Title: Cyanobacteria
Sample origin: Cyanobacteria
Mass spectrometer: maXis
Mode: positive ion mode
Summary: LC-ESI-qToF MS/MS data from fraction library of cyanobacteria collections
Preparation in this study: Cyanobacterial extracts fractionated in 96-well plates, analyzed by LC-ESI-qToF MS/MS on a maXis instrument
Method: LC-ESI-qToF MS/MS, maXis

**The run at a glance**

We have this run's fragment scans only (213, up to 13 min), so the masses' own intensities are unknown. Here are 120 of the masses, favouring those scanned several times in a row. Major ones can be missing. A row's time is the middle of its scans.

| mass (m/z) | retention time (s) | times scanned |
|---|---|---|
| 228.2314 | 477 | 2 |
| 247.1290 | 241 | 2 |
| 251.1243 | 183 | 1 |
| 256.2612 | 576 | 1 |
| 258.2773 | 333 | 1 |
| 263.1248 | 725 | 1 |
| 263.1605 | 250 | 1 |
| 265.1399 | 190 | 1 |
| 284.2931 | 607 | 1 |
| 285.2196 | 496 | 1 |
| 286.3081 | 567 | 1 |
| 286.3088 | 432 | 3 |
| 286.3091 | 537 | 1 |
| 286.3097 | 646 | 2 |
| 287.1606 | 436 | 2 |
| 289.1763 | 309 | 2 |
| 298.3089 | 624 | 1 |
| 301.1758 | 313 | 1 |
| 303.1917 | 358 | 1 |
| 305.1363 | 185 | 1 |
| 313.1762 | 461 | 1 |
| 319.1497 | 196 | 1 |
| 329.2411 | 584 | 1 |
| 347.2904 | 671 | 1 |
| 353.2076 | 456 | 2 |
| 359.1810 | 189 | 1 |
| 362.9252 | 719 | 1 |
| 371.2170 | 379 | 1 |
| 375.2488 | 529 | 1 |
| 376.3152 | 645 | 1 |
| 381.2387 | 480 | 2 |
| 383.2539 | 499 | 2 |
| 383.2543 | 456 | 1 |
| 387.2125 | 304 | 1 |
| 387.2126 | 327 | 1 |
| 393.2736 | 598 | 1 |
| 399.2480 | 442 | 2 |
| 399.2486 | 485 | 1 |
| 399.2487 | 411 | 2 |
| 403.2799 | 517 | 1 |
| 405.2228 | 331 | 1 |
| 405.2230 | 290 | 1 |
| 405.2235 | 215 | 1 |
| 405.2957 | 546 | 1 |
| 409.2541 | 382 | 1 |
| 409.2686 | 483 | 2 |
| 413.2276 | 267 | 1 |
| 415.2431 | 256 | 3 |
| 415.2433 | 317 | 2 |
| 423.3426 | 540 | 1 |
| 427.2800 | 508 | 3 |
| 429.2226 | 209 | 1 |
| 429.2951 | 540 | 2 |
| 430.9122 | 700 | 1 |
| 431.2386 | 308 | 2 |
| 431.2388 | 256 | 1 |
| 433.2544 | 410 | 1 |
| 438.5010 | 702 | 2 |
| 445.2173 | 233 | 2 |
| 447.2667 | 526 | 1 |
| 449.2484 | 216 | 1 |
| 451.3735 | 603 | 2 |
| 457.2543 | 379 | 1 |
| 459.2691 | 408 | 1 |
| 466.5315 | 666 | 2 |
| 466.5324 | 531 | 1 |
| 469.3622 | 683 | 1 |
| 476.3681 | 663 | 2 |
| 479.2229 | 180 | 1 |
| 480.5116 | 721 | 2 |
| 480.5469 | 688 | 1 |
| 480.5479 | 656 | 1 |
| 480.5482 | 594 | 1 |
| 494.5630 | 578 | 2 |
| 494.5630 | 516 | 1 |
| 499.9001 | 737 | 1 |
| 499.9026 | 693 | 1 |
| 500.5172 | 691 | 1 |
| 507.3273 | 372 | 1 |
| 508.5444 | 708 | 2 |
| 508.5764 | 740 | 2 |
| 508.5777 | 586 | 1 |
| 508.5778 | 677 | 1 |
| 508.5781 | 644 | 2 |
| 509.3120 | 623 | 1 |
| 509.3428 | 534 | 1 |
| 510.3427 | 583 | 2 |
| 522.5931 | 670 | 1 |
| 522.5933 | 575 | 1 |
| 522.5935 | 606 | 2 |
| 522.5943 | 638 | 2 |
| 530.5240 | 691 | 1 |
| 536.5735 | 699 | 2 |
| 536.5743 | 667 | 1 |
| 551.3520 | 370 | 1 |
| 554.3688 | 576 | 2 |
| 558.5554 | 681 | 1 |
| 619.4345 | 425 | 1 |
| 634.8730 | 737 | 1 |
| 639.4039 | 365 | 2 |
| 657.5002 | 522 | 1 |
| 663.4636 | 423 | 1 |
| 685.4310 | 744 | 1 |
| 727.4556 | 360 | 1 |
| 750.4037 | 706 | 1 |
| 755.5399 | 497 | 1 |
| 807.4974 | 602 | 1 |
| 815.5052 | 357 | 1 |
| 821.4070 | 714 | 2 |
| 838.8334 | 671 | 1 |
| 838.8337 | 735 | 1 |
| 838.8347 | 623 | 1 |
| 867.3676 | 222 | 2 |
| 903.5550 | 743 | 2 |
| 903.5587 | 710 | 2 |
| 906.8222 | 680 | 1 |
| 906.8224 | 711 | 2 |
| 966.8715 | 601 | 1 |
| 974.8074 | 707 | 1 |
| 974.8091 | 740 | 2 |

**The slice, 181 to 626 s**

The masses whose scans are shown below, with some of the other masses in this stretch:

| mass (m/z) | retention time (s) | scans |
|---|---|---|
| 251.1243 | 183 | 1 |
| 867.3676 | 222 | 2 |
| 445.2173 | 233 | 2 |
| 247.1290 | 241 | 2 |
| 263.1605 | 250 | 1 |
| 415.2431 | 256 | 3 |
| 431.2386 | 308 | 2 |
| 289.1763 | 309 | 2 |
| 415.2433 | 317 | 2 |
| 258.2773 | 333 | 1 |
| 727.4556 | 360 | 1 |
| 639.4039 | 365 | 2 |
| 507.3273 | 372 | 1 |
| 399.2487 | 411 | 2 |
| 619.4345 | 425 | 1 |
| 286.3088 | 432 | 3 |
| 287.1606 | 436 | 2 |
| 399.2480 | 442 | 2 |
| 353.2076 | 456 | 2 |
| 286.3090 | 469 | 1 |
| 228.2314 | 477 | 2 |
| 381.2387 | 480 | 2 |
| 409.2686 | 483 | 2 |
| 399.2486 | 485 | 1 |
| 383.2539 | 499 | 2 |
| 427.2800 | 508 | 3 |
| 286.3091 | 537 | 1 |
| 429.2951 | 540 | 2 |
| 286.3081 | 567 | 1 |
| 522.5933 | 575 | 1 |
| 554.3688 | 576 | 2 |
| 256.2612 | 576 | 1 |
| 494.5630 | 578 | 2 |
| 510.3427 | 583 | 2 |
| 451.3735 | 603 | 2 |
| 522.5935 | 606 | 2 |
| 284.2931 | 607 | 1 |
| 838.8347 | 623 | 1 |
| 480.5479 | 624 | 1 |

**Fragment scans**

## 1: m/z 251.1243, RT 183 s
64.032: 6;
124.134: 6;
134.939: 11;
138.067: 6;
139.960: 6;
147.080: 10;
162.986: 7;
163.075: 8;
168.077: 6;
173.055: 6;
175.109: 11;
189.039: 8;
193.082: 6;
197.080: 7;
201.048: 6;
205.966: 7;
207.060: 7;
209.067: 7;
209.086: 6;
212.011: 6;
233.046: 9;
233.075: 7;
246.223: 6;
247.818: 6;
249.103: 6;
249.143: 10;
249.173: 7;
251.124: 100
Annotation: Ion formula probably C12H20NaO4+. This scan alone may not settle the call.

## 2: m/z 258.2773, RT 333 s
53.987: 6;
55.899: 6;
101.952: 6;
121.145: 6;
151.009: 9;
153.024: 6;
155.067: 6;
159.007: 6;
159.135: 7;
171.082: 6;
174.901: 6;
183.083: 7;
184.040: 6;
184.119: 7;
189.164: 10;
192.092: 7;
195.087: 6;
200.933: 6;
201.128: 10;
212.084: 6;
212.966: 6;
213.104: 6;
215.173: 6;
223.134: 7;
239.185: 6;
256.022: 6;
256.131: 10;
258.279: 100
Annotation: Ion formula probably C16H36NO+. This scan alone may not settle the call.

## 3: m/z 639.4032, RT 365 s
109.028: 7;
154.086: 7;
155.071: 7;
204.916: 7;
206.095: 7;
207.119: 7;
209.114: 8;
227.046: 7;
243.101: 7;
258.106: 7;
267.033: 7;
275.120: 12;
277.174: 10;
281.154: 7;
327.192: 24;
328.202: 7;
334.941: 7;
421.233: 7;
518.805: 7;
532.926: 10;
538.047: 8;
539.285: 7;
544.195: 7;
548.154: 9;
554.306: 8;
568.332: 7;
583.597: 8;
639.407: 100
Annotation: Tentatively Nonoxynol-9, CCCCCCCCCc1ccc(OCCOCCOCCOCCOCCOCCOCCOCCOCCO)cc1 or a related isomer (C33H60O10, [M+Na]+). Another ion of the same compound would help confirm this.
Peak assignments:
  109.028 = C6H5O2+
  155.071 = C8H11O3+
  207.119 = C16H15+
  209.114 = C10H18NaO3+
  539.285 = C26H44NaO10+
  639.407 = C33H60NaO10+ precursor

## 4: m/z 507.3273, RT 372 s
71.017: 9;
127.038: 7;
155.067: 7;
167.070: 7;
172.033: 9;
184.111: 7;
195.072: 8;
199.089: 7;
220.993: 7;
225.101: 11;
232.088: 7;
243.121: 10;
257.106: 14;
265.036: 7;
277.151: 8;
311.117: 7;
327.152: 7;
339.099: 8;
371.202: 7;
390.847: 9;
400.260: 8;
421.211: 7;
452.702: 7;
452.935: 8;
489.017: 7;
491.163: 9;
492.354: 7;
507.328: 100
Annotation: Ion formula probably C29H47O7+. This scan alone may not settle the call.

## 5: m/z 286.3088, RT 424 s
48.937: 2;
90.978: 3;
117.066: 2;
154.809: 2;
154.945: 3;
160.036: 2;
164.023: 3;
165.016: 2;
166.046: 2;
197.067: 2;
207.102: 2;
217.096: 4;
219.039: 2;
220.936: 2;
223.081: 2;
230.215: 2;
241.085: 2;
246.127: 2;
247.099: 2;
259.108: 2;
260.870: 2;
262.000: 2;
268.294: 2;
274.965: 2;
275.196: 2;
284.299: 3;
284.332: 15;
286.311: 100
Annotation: Ion formula probably C18H40NO+. This scan alone may not settle the call.

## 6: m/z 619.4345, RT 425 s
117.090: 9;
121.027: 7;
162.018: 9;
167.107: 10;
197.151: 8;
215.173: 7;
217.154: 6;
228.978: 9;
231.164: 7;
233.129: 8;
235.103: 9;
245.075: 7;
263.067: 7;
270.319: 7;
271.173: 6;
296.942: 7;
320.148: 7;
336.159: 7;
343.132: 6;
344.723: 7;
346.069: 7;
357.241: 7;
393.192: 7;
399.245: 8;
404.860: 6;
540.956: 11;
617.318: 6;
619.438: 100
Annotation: Ion formula probably C33H64O8P+. Another ion of the same compound would help confirm this.

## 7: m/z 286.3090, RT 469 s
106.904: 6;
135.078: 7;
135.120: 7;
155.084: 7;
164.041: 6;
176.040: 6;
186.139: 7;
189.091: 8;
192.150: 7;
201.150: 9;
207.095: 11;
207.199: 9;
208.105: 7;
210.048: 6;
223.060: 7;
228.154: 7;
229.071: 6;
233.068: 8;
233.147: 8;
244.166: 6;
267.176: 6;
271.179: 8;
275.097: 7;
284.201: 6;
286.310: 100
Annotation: Ion formula probably C18H40NO+. This scan alone may not settle the call.

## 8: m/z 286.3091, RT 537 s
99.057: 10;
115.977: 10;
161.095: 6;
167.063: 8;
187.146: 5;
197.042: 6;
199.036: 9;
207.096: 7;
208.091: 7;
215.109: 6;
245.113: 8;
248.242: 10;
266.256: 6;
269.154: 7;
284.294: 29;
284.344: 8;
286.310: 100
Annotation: Ion formula C18H40NO+; adduct and structure open. This scan alone may not settle the call.

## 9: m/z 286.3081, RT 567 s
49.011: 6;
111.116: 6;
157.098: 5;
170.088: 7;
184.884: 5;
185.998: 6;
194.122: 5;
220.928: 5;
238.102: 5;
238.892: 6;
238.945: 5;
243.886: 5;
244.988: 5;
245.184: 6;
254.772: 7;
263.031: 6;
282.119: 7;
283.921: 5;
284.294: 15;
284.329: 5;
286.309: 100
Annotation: Ion formula C18H40NO+; adduct and structure open. This scan alone may not settle the call.

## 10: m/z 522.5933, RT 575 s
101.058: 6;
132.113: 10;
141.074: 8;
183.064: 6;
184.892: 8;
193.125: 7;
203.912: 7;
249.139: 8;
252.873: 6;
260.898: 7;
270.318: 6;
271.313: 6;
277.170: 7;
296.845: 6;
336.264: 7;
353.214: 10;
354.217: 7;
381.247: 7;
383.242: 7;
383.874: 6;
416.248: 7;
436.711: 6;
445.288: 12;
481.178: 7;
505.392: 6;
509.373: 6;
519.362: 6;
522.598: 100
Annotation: Ion formula probably C36H76N+. This scan alone may not settle the call.

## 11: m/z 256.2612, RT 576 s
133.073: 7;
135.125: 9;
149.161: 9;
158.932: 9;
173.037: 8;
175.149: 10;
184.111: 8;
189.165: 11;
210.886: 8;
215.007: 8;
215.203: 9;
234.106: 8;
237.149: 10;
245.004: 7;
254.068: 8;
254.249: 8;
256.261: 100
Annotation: Ion formula probably C16H34NO+. Possibly formed in the source.

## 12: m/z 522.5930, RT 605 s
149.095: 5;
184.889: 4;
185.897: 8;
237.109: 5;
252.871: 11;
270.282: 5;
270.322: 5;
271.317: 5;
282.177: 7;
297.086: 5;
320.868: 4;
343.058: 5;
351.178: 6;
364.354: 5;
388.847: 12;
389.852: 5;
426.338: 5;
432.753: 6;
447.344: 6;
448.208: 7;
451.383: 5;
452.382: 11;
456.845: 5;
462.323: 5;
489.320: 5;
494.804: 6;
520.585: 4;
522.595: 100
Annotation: Ion formula probably C36H76N+. This scan alone may not settle the call.

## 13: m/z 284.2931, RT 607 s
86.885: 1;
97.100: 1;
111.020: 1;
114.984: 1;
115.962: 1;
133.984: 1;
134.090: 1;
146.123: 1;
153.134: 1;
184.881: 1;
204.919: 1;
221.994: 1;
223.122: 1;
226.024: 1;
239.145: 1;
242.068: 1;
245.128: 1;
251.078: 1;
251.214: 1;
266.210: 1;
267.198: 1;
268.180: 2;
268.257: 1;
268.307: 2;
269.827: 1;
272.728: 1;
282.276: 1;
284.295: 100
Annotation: Ion formula probably C18H38NO+. This scan alone may not settle the call.

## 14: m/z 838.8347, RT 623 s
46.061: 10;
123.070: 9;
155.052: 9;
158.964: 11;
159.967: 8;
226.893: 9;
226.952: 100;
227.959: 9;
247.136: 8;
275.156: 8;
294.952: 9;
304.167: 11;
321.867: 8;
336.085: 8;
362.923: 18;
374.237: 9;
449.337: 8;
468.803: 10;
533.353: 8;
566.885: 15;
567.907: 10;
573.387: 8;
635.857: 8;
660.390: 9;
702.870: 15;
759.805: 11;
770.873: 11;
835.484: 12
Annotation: Reads as salt cluster ion. This scan alone may not settle the call.

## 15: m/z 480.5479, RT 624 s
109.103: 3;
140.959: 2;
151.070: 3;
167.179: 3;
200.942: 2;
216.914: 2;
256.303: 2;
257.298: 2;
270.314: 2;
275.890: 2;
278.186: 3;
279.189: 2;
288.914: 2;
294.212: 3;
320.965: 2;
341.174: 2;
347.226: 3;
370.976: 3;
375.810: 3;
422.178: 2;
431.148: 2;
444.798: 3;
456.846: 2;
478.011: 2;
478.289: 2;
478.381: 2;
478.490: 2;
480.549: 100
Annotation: Ion formula probably C33H70N+. This scan alone may not settle the call.

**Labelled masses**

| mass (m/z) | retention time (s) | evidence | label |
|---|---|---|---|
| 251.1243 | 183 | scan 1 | tentatively C12H20NaO4+ |
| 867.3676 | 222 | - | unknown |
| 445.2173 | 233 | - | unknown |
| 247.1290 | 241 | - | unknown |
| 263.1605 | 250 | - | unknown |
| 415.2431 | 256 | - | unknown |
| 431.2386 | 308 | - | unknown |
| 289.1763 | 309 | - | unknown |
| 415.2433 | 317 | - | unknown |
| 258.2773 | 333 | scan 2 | tentatively C16H36NO+ |
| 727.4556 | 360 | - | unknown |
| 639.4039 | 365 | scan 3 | tentatively Nonoxynol-9 or an isomer, C33H60O10 [M+Na]+, usually a lab contaminant |
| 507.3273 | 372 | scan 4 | tentatively C29H47O7+ |
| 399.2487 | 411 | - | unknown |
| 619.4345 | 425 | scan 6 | tentatively C33H64O8P+ |
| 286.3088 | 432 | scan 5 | tentatively C18H40NO+ |
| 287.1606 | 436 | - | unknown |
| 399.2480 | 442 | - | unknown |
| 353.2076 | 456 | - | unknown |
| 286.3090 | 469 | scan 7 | tentatively C18H40NO+ |
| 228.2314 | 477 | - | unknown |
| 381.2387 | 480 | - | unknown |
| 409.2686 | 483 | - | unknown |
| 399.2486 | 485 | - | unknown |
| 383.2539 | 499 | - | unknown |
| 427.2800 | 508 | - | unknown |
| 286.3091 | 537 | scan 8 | probably C18H40NO+ |
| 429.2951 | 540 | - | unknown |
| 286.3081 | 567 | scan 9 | probably C18H40NO+ |
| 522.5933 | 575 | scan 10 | tentatively C36H76N+ |
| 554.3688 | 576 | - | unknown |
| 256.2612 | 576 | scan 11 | tentatively C16H34NO+ |
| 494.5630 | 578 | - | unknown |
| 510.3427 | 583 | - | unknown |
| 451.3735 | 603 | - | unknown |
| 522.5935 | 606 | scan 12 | tentatively C36H76N+ |
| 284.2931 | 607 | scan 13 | tentatively C18H38NO+ |
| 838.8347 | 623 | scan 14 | probably a salt cluster ion |
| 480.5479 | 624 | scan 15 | tentatively C33H70N+ |